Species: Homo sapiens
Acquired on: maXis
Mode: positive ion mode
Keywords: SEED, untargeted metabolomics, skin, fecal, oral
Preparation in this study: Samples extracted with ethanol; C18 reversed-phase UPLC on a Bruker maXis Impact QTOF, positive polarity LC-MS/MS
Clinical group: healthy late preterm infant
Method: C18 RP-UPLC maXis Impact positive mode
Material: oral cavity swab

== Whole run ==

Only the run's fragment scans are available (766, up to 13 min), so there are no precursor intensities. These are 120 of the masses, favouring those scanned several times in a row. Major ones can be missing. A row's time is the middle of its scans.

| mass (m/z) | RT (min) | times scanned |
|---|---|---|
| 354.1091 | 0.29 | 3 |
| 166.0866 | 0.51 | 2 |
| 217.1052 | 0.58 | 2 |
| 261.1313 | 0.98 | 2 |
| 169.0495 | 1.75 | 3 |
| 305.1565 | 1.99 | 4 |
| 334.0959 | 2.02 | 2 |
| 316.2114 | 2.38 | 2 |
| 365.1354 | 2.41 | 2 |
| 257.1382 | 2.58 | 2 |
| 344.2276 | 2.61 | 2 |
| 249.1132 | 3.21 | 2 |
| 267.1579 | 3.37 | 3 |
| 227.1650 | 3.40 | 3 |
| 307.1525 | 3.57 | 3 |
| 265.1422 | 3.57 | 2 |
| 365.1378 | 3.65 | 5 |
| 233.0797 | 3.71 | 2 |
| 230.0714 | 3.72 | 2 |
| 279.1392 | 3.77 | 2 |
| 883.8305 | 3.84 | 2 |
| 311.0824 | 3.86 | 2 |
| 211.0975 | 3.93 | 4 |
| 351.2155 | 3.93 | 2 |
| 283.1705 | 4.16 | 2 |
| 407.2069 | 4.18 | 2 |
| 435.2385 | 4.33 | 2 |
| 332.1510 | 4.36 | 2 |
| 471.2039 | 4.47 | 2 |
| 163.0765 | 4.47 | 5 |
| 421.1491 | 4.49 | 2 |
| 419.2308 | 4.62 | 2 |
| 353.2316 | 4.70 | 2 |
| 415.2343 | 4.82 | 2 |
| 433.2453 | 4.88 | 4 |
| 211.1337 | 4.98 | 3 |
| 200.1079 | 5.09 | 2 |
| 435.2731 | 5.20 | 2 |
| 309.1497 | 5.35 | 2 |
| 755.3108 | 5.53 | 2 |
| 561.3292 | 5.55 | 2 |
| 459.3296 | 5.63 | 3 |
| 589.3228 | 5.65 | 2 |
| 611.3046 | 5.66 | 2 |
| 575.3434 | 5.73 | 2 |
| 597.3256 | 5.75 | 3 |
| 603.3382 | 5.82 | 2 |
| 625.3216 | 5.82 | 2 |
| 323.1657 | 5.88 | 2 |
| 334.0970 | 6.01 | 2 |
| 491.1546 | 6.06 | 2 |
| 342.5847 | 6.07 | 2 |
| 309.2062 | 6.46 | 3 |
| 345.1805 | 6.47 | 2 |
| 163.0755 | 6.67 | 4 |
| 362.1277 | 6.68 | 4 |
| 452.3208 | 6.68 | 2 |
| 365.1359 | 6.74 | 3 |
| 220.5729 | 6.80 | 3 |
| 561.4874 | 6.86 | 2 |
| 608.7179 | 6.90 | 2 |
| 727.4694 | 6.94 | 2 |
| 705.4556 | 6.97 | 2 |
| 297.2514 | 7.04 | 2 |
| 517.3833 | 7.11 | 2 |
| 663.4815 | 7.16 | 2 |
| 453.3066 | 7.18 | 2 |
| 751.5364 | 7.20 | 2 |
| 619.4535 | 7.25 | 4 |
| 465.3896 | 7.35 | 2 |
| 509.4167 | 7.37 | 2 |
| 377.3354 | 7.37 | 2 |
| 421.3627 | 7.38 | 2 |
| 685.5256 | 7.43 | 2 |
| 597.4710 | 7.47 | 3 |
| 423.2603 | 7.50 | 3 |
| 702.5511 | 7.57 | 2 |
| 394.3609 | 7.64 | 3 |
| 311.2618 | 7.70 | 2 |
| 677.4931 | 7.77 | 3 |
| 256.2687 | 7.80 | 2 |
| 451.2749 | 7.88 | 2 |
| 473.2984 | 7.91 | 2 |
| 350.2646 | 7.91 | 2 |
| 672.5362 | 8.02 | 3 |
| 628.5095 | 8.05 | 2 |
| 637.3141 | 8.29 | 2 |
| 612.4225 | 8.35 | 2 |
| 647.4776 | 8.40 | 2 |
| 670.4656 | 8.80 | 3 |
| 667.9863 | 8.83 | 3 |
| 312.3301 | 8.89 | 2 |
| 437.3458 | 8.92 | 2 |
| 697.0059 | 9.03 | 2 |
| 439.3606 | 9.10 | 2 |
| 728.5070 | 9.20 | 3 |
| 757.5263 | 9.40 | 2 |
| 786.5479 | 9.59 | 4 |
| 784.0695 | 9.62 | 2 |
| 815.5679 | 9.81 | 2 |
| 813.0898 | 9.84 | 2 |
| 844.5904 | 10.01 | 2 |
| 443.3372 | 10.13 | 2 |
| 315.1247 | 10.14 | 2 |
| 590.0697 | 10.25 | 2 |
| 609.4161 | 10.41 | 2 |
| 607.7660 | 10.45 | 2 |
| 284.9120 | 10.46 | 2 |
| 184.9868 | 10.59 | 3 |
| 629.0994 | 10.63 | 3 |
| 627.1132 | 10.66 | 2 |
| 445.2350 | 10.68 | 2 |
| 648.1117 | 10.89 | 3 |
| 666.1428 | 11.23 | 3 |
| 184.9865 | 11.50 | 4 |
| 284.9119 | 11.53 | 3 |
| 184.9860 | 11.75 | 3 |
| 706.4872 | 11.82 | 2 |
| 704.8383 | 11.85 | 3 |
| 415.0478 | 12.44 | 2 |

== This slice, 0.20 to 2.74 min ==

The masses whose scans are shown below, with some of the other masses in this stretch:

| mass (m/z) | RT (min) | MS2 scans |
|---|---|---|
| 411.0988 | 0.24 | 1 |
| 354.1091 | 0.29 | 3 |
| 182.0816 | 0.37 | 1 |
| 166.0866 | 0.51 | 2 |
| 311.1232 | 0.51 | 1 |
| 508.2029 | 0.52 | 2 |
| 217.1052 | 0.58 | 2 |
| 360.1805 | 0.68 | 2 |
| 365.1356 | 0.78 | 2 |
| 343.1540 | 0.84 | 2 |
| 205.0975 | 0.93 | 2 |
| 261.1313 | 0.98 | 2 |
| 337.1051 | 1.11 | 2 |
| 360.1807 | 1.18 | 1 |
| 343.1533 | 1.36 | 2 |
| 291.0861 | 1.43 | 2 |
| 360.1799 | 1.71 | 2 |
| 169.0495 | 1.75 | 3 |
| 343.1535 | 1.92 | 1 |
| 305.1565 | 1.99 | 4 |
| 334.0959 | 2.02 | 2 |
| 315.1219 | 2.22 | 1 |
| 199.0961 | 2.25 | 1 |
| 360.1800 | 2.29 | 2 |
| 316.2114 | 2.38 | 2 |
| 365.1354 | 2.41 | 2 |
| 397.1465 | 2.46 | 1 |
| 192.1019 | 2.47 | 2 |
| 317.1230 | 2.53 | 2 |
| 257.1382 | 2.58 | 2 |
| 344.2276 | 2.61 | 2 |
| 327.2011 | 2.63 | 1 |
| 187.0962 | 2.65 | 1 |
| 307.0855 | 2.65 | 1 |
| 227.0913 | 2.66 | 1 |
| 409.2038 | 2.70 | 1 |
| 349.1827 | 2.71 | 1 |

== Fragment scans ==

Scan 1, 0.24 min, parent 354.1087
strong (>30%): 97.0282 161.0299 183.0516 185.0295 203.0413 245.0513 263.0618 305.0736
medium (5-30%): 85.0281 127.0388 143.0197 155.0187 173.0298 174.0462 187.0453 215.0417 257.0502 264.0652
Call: Candidate ion formulas, none certain: C16H18F2N3O2S+ 0.88. Top candidate: [M+H]+ of C16H17F2N3O2S. If C16H18F2N3O2S+: peaks explained: 305.0736 C15H14FN2O2S+, 263.0618 C13H9F2N2O2+, 245.0513 C13H7F2N2O+, 215.0417 C12H5F2N2+, 203.0413 C11H5F2N2+, 127.0388 C4H9F2S+, 97.0282 C5H5O2+, 85.0281 C4H5O2+. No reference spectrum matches.

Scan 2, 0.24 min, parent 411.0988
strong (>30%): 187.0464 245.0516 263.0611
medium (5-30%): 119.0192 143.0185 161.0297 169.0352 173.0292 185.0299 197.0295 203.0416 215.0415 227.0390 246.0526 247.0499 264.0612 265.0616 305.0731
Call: Candidate ion formulas, none certain: C19H18F3N2O3S+ 0.49; C19H20N2NaO5S+ 0.09. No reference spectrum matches.

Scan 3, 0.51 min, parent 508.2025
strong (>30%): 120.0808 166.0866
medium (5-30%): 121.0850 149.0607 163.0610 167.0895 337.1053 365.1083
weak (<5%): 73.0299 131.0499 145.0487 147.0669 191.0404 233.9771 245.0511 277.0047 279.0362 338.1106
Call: Best ion formula, uncertain: C21H34NO13+. This ion alone may not settle the call. Confidence 0.72.
Peaks:
  365.1083: C14H21O11+ loss of C7H13NO2
  166.0866: C9H12NO2+
  163.0610: C6H11O5+
  120.0808: C8H10N+

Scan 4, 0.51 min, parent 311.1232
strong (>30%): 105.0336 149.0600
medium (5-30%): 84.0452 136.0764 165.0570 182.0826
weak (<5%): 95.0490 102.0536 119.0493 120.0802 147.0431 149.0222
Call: Best ion formula, uncertain: C12H20N2NaO6+. The call may need more than this one scan. Confidence 0.77.
Peaks:
  149.0600: C9H9O2+
  136.0764: C8H10NO+ loss of C4H10NNaO5
  120.0802: C8H10N+ loss of C4H10NNaO6
  105.0336: C7H5O+
  84.0452: C4H6NO+
Candidates for C12H20N2O6 [M+Na]+, with the chance of each:
  CC(=O)NC(CCC(=O)NC(C(=O)O)C(C)C)C(=O)O (in silico), p=0.14
  CCCC(NC(=O)CCC(NC(C)=O)C(=O)O)C(=O)O, p=0.06
  other, p=0.80

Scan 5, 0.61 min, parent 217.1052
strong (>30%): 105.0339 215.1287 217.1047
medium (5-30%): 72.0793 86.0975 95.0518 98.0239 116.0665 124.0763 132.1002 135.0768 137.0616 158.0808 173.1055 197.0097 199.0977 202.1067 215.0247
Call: By mass alone: 124.0763 C7H10NO+. No formula scored well. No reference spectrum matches.

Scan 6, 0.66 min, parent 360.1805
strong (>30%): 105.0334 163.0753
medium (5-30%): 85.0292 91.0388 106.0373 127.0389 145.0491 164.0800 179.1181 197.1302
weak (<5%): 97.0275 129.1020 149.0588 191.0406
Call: [M+NH4]+ of C20H22O5; best candidate, uncertain: Di(propylene glycol) dibenzoate, CC(COCC(C)OC(=O)c1ccccc1)OC(=O)c1ccccc1. Confidence 0.61.
Peaks:
  163.0753: C10H11O2+ loss of C10H15NO3
  145.0491: C6H9O4+
  127.0389: C6H7O3+
  105.0334: C7H5O+
  91.0388: C3H7O3+
  85.0292: C4H5O2+
Candidates for C20H22O5 [M+NH4]+, with the chance of each:
  Di(propylene glycol) dibenzoate, CC(COCC(C)OC(=O)c1ccccc1)OC(=O)c1ccccc1, p=0.61
  2-(2-benzoyloxypropoxy)propyl benzoate, CC(COC(=O)c1ccccc1)OCC(C)OC(=O)c1ccccc1, p=0.14
  2-(1-benzoyloxypropan-2-yloxy)propyl benzoate, CC(COC(=O)c1ccccc1)OC(C)COC(=O)c1ccccc1, p=0.06
  3-(3-benzoyloxypropoxy)propyl benzoate, O=C(OCCCOCCCOC(=O)c1ccccc1)c1ccccc1, p=0.04
  other, p=0.15

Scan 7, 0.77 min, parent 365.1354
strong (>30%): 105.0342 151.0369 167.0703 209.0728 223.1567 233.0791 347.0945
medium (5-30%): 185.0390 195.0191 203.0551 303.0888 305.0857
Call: Tentatively Di(propylene glycol) dibenzoate, CC(COCC(C)OC(=O)c1ccccc1)OC(=O)c1ccccc1 or a related isomer (C20H22O5, [M+Na]+). This ion alone may not settle the call. Confidence 0.61.
Peaks:
  233.0791: C11H14NaO4+ loss of C9H8O
  167.0703: C9H11O3+ loss of C11H11NaO2
  151.0369: C6H8NaO3+
  105.0342: C7H5O+

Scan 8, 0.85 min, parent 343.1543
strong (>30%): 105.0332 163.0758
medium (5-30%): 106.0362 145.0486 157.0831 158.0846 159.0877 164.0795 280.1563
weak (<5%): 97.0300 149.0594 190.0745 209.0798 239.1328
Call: Likely Di(propylene glycol) dibenzoate, CC(COCC(C)OC(=O)c1ccccc1)OC(=O)c1ccccc1 or a close isomer (C20H22O5, [M+H]+). Confidence 0.88.
Peaks:
  163.0758: C10H11O2+ loss of C10H12O3
  145.0486: C6H9O4+ loss of C14H14O
  105.0332: C7H5O+
Candidates for C20H22O5 [M+H]+, with the chance of each:
  Di(propylene glycol) dibenzoate, CC(COCC(C)OC(=O)c1ccccc1)OC(=O)c1ccccc1, p=0.29
  2-(2-benzoyloxypropoxy)propyl benzoate, CC(COC(=O)c1ccccc1)OCC(C)OC(=O)c1ccccc1, p=0.15
  3-(3-benzoyloxypropoxy)propyl benzoate, O=C(OCCCOCCCOC(=O)c1ccccc1)c1ccccc1, p=0.11
  2-(1-benzoyloxypropan-2-yloxy)propyl benzoate, CC(COC(=O)c1ccccc1)OC(C)COC(=O)c1ccccc1, p=0.06
  other, p=0.39

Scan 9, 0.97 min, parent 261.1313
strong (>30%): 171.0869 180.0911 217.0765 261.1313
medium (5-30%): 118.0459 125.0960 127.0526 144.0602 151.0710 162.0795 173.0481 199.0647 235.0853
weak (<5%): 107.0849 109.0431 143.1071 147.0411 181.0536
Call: By mass alone: 171.0869 C6H11N4O2+, 107.0849 C8H11+. No formula scored well. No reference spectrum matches.

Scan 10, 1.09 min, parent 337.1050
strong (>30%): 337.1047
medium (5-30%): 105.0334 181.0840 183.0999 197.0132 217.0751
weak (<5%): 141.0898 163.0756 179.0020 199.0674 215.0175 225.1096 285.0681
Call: Best ion formula, uncertain: C18H18NaO5+.

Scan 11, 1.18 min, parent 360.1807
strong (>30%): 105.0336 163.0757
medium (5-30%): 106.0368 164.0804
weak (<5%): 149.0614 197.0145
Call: [M+NH4]+ of C20H22O5; best candidate, uncertain: Di(propylene glycol) dibenzoate, CC(COCC(C)OC(=O)c1ccccc1)OC(=O)c1ccccc1. Confidence 0.63.
Peaks:
  163.0757: C10H11O2+ loss of C10H15NO3
  105.0336: C7H5O+
Candidates for C20H22O5 [M+NH4]+, with the chance of each:
  Di(propylene glycol) dibenzoate, CC(COCC(C)OC(=O)c1ccccc1)OC(=O)c1ccccc1, p=0.63
  2-(2-benzoyloxypropoxy)propyl benzoate, CC(COC(=O)c1ccccc1)OCC(C)OC(=O)c1ccccc1, p=0.14
  2-(1-benzoyloxypropan-2-yloxy)propyl benzoate, CC(COC(=O)c1ccccc1)OC(C)COC(=O)c1ccccc1, p=0.06
  3-(3-benzoyloxypropoxy)propyl benzoate, O=C(OCCCOCCCOC(=O)c1ccccc1)c1ccccc1, p=0.04
  other, p=0.13

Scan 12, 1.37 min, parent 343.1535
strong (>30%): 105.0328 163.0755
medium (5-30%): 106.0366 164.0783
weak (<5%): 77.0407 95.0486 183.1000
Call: [M+H]+ of C20H22O5; best candidate, uncertain: Di(propylene glycol) dibenzoate, CC(COCC(C)OC(=O)c1ccccc1)OC(=O)c1ccccc1. Confidence 0.61. Likely class: Benzene and substituted derivatives.
Peaks:
  163.0755: C10H11O2+ loss of C10H12O3
  105.0328: C7H5O+
Candidates for C20H22O5 [M+H]+, with the chance of each:
  Di(propylene glycol) dibenzoate, CC(COCC(C)OC(=O)c1ccccc1)OC(=O)c1ccccc1, p=0.61
  2-(2-benzoyloxypropoxy)propyl benzoate, CC(COC(=O)c1ccccc1)OCC(C)OC(=O)c1ccccc1, p=0.11
  3-(3-benzoyloxypropoxy)propyl benzoate, O=C(OCCCOCCCOC(=O)c1ccccc1)c1ccccc1, p=0.10
  2-(1-benzoyloxypropan-2-yloxy)propyl benzoate, CC(COC(=O)c1ccccc1)OC(C)COC(=O)c1ccccc1, p=0.09
  other, p=0.09

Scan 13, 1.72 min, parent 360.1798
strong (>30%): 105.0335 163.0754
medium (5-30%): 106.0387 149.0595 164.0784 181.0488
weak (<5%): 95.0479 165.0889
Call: [M+NH4]+ of C20H22O5; best candidate, uncertain: Di(propylene glycol) dibenzoate, CC(COCC(C)OC(=O)c1ccccc1)OC(=O)c1ccccc1. Confidence 0.62.
Peaks:
  181.0488: C9H9O4+ loss of C11H17NO
  163.0754: C10H11O2+ loss of C10H15NO3
  149.0595: C9H9O2+
  105.0335: C7H5O+
Candidates for C20H22O5 [M+NH4]+, with the chance of each:
  Di(propylene glycol) dibenzoate, CC(COCC(C)OC(=O)c1ccccc1)OC(=O)c1ccccc1, p=0.62
  2-(2-benzoyloxypropoxy)propyl benzoate, CC(COC(=O)c1ccccc1)OCC(C)OC(=O)c1ccccc1, p=0.14
  2-(1-benzoyloxypropan-2-yloxy)propyl benzoate, CC(COC(=O)c1ccccc1)OC(C)COC(=O)c1ccccc1, p=0.06
  3-(3-benzoyloxypropoxy)propyl benzoate, O=C(OCCCOCCCOC(=O)c1ccccc1)c1ccccc1, p=0.04
  other, p=0.14

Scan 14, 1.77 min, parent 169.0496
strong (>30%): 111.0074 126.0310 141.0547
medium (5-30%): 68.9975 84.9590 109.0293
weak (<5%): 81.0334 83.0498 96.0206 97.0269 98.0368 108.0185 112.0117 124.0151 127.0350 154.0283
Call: [M+H]+ of C8H8O4; best candidate, uncertain: 2,6-Dimethoxyquinone, COC1=CC(=O)C=C(OC)C1=O. Confidence 0.60. Likely class: Organooxygen compounds.
Peaks:
  141.0547: C7H9O3+ loss of CO
  126.0310: C6H6O3+•
  111.0074: C5H3O3+ loss of C3H6O
  109.0293: C6H5O2+ loss of C2H4O2
  81.0334: C5H5O+ loss of C3H4O3
  68.9975: C3HO2+ loss of C5H8O2
Candidates for C8H8O4 [M+H]+, with the chance of each:
  2,6-Dimethoxyquinone, COC1=CC(=O)C=C(OC)C1=O, p=0.60
  2,5-Dimethoxy-1,4-benzoquinone, COC1=CC(=O)C(OC)=CC1=O, p=0.14
  4,5-dimethoxycyclohexa-3,5-diene-1,2-dione, COC1=CC(=O)C(=O)C=C1OC, p=0.05
  3,5-dimethoxycyclohexa-3,5-diene-1,2-dione, COC1=CC(=O)C(=O)C(OC)=C1, p=0.04
  other, p=0.17

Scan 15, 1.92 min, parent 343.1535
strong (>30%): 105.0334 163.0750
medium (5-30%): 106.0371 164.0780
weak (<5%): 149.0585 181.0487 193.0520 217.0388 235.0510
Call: [M+H]+ of C20H22O5; best candidate, uncertain: Di(propylene glycol) dibenzoate, CC(COCC(C)OC(=O)c1ccccc1)OC(=O)c1ccccc1. Confidence 0.60.
Peaks:
  163.0750: C10H11O2+ loss of C10H12O3
  105.0334: C7H5O+
Candidates for C20H22O5 [M+H]+, with the chance of each:
  Di(propylene glycol) dibenzoate, CC(COCC(C)OC(=O)c1ccccc1)OC(=O)c1ccccc1, p=0.60
  2-(2-benzoyloxypropoxy)propyl benzoate, CC(COC(=O)c1ccccc1)OCC(C)OC(=O)c1ccccc1, p=0.11
  3-(3-benzoyloxypropoxy)propyl benzoate, O=C(OCCCOCCCOC(=O)c1ccccc1)c1ccccc1, p=0.10
  2-(1-benzoyloxypropan-2-yloxy)propyl benzoate, CC(COC(=O)c1ccccc1)OC(C)COC(=O)c1ccccc1, p=0.09
  other, p=0.10

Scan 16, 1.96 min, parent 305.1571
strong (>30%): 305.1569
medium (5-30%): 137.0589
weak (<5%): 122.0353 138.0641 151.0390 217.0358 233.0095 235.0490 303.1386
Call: Likely Hexaethylene glycol, OCCOCCOCCOCCOCCOCCO (C12H26O7, [M+Na]+). This ion alone may not settle the call. Confidence 0.78.
Peaks:
  305.1569: precursor
  137.0589: C8H9O2+
  122.0353: C7H6O2+•

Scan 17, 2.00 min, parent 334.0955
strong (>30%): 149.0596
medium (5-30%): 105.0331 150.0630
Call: Candidate ion formulas, none certain: C15H17N3O4P+ 0.11. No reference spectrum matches.

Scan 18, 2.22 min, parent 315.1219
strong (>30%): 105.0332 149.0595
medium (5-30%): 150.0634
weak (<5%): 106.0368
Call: [M+H]+ of C18H18O5; best candidate, uncertain: Diethylene glycol dibenzoate, O=C(OCCOCCOC(=O)c1ccccc1)c1ccccc1. Confidence 0.56.
Peaks:
  149.0595: C9H9O2+ loss of C9H10O3
  105.0332: C7H5O+
Candidates for C18H18O5 [M+H]+, with the chance of each:
  Diethylene glycol dibenzoate, O=C(OCCOCCOC(=O)c1ccccc1)c1ccccc1, p=0.56
  other, p=0.44

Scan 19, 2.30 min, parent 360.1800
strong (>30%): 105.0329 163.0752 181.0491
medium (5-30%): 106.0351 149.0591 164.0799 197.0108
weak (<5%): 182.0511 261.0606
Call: [M+NH4]+ of C20H22O5; best candidate, uncertain: Di(propylene glycol) dibenzoate, CC(COCC(C)OC(=O)c1ccccc1)OC(=O)c1ccccc1. Confidence 0.60.
Peaks:
  181.0491: C9H9O4+ loss of C11H17NO
  163.0752: C10H11O2+ loss of C10H15NO3
  149.0591: C9H9O2+
  105.0329: C7H5O+
Candidates for C20H22O5 [M+NH4]+, with the chance of each:
  Di(propylene glycol) dibenzoate, CC(COCC(C)OC(=O)c1ccccc1)OC(=O)c1ccccc1, p=0.60
  2-(2-benzoyloxypropoxy)propyl benzoate, CC(COC(=O)c1ccccc1)OCC(C)OC(=O)c1ccccc1, p=0.14
  2-(1-benzoyloxypropan-2-yloxy)propyl benzoate, CC(COC(=O)c1ccccc1)OC(C)COC(=O)c1ccccc1, p=0.06
  3-(3-benzoyloxypropoxy)propyl benzoate, O=C(OCCCOCCCOC(=O)c1ccccc1)c1ccccc1, p=0.04
  other, p=0.16

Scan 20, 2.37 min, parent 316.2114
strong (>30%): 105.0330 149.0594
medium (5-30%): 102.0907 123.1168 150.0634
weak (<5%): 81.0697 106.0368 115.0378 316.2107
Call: Likely formula C16H29NO5 ([M+H]+, ion C16H30NO5+). This scan alone may not settle the call. Confidence 0.82.
Peaks:
  316.2107: precursor
  149.0594: C9H9O2+
  123.1168: C9H15+ loss of C7H15NO5
  105.0330: C7H5O+
  102.0907: C5H12NO+
Candidates for C16H29NO5 [M+H]+, with the chance of each:
  COC(=O)CCC(=O)OCCN1C(C)(C)CC(O)CC1(C)C, p=0.09
  CC1(C)CC(OC(=O)CCCC(=O)O)CC(C)(C)N1CCO (in silico), p=0.03
  other, p=0.88

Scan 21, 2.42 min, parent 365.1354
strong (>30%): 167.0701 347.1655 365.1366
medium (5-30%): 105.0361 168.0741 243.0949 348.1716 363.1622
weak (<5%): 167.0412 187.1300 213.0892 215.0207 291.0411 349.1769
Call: Best ion formula, uncertain: C20H22NaO5+. This ion alone may not settle the call.

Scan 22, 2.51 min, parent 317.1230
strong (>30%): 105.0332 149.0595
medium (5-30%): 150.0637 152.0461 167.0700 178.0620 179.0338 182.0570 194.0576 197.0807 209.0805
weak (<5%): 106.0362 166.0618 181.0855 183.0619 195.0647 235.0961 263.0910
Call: Likely formula C14H20O8 ([M+H]+, ion C14H21O8+). This scan alone may not settle the call. Confidence 0.78.
Peaks:
  209.0805: C11H13O4+ loss of C3H8O4
  197.0807: C10H13O4+ loss of C4H8O4
  195.0647: C10H11O4+ loss of C4H10O4
  194.0576: C10H10O4+•
  182.0570: C9H10O4+•
  181.0855: C10H13O3+ loss of C4H8O5
  178.0620: C10H10O3+•
  167.0700: C9H11O3+ loss of C5H10O5
  149.0595: C9H9O2+ loss of C5H12O6
  105.0332: C7H5O+

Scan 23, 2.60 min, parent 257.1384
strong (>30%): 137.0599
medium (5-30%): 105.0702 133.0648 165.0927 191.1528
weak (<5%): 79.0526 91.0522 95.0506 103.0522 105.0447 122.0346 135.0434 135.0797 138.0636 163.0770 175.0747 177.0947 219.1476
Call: Likely formula C13H20O5 ([M+H]+, ion C13H21O5+). This scan alone may not settle the call. Confidence 0.89.
Peaks:
  137.0599: C8H9O2+ loss of C5H12O3
  133.0648: C9H9O+
  105.0702: C8H9+ loss of C5H12O5
Candidates for C13H20O5 [M+H]+, with the chance of each:
  2-[4-(3-Hydroxypropyl)-2-methoxyphenoxy]-1,3-propanediol, COc1cc(CCCO)ccc1OC(CO)CO, p=0.18
  other, p=0.82

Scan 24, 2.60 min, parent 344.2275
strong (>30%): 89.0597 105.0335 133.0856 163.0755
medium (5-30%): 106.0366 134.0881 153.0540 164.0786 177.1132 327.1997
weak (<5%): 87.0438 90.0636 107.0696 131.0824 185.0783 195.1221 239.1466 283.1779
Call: Likely heptaethylene glycol, OCCOCCOCCOCCOCCOCCOCCO (C14H30O8, [M+NH4]+). Confidence 0.88.
Peaks:
  327.1997: C14H31O8+ loss of NH3
  177.1132: C8H17O4+ (*CCOCCOCCOCCO)
  163.0755: C10H11O2+
  153.0540: C8H9O3+
  133.0856: C6H13O3+ (*CCOCCOCCO)
  105.0335: C7H5O+
  89.0597: C4H9O2+ (*CCOCCO)
Candidates for C14H30O8 [M+NH4]+, with the chance of each:
  heptaethylene glycol, OCCOCCOCCOCCOCCOCCOCCO, p=0.88
  other, p=0.12

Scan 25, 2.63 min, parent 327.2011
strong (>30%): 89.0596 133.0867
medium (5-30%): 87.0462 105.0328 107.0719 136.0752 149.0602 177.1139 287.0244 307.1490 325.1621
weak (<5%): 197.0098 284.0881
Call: Appears at about the same time as scan 24, and the two masses fit one molecule, C14H30O8, as [M+NH4]+ there and [M+H]+ here. Likely heptaethylene glycol, OCCOCCOCCOCCOCCOCCOCCO (C14H30O8, [M+H]+). This scan alone may not settle the call. Confidence 0.90.
Peaks:
  149.0602: C9H9O2+
  133.0867: C6H13O3+ (*CCOCCOCCO)
  105.0328: C7H5O+
  89.0596: C4H9O2+ (*CCOCCO)
Candidates for C14H30O8 [M+H]+, with the chance of each:
  heptaethylene glycol, OCCOCCOCCOCCOCCOCCOCCO, p=0.90
  other, p=0.10

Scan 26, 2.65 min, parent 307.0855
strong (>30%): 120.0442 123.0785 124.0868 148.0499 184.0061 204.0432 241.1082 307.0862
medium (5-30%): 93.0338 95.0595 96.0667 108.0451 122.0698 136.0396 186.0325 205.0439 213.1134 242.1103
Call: Likely Cc1cc(C)nc(NS(=O)(=O)c2ccc(NC=O)cc2)n1 (C13H14N4O3S, [M+H]+). Confidence 0.72.
Peaks:
  307.0862: precursor
  241.1082: C13H13N4O+ loss of H2O2S
  213.1134: C12H13N4+ loss of CH2O3S
  204.0432: C6H10N3O3S+ loss of C7H5N
  186.0325: C6H8N3O2S+ (*S(=O)(=O)Nc1nc(C)cc(C)n1)
  184.0061: C7H6NO3S+ (*S(=O)(=O)c1ccc(NC=O)cc1)
  148.0499: C7H6N3O+ loss of C6H9NO2S
  136.0396: C7H6NO2+ loss of C6H9N3OS
  124.0868: C6H10N3+ (*Nc1nc(C)cc(C)n1)
  123.0785: C6H9N3+•
  120.0442: C7H6NO+ (*c1ccc(NC=O)cc1)
  108.0451: C6H6NO+ loss of C7H9N3O2S
  95.0595: C5H7N2+
  93.0338: C6H5O+
Candidates for C13H14N4O3S [M+H]+, with the chance of each:
  Cc1cc(C)nc(NS(=O)(=O)c2ccc(NC=O)cc2)n1, p=0.72
  other, p=0.28

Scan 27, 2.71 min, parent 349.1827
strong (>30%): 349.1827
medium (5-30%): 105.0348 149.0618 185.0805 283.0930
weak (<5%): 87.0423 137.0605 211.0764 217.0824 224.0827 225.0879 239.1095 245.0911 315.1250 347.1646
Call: Best ion formula, uncertain: C14H30NaO8+. This ion alone may not settle the call.

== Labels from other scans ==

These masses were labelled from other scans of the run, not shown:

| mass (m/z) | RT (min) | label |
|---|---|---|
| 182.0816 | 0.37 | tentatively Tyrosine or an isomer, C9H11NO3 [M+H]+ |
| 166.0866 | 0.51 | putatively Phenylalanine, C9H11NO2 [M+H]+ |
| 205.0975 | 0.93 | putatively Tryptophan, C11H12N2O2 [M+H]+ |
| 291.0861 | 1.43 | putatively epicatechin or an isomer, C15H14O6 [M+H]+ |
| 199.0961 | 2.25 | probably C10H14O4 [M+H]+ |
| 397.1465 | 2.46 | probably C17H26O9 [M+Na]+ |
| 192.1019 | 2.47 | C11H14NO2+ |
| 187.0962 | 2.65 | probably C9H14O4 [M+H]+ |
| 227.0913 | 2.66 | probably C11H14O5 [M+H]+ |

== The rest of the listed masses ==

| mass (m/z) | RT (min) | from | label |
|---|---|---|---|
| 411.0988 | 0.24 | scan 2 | unknown |
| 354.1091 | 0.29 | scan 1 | unknown |
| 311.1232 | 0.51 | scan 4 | tentatively C12H20N2NaO6+ |
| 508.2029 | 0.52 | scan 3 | tentatively C21H34NO13+ |
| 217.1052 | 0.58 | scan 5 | unknown |
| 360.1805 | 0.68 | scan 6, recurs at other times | tentatively Di(propylene glycol) dibenzoate, C20H22O5 [M+NH4]+, usually a lab contaminant (perhaps background, or a peak's tail) |
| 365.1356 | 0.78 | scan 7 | tentatively Di(propylene glycol) dibenzoate or an isomer, C20H22O5 [M+Na]+, usually a lab contaminant |
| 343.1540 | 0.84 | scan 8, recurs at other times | likely Di(propylene glycol) dibenzoate or an isomer, C20H22O5 [M+H]+, usually a lab contaminant (perhaps background, or a peak's tail) |
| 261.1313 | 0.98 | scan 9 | unknown |
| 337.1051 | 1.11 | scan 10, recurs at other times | tentatively C18H18NaO5+ (perhaps background, or a peak's tail) |
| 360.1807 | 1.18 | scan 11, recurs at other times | tentatively Di(propylene glycol) dibenzoate, C20H22O5 [M+NH4]+, usually a lab contaminant (perhaps background, or a peak's tail) |
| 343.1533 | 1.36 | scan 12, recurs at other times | tentatively Di(propylene glycol) dibenzoate, C20H22O5 [M+H]+, usually a lab contaminant (perhaps background, or a peak's tail) |
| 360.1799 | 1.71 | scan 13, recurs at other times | tentatively Di(propylene glycol) dibenzoate, C20H22O5 [M+NH4]+, usually a lab contaminant (perhaps background, or a peak's tail) |
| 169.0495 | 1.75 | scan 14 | tentatively 2,6-Dimethoxyquinone, C8H8O4 [M+H]+ |
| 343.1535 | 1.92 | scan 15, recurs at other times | tentatively Di(propylene glycol) dibenzoate, C20H22O5 [M+H]+, usually a lab contaminant (perhaps background, or a peak's tail) |
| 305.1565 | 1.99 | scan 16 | likely Hexaethylene glycol, C12H26O7 [M+Na]+, usually a lab contaminant |
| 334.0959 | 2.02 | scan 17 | unknown |
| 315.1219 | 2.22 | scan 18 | tentatively Diethylene glycol dibenzoate, C18H18O5 [M+H]+, usually a lab contaminant |
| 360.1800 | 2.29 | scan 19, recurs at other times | tentatively Di(propylene glycol) dibenzoate, C20H22O5 [M+NH4]+, usually a lab contaminant (perhaps background, or a peak's tail) |
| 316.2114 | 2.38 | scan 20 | probably C16H29NO5 [M+H]+ |
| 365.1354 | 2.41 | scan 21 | tentatively C20H22NaO5+ |
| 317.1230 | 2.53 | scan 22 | probably C14H20O8 [M+H]+ |
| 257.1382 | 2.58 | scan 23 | probably C13H20O5 [M+H]+ |
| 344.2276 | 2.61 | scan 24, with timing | probably [M+NH4]+ of the molecule that gives 327.2011 (likely heptaethylene glycol), usually a lab contaminant |
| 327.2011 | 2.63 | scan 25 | likely heptaethylene glycol, C14H30O8 [M+H]+, usually a lab contaminant |
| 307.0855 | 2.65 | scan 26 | likely Cc1cc(C)nc(NS(=O)(=O)c2ccc(NC=O)cc2)n1, C13H14N4O3S [M+H]+ |
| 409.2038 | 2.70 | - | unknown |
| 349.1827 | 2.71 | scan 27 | tentatively C14H30NaO8+ |

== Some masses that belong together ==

- At 2.63 min, 2 masses probably come from one molecule, likely heptaethylene glycol (C14H30O8), usually a lab contaminant: 327.2011 [M+H]+ and 344.2276 [M+NH4]+.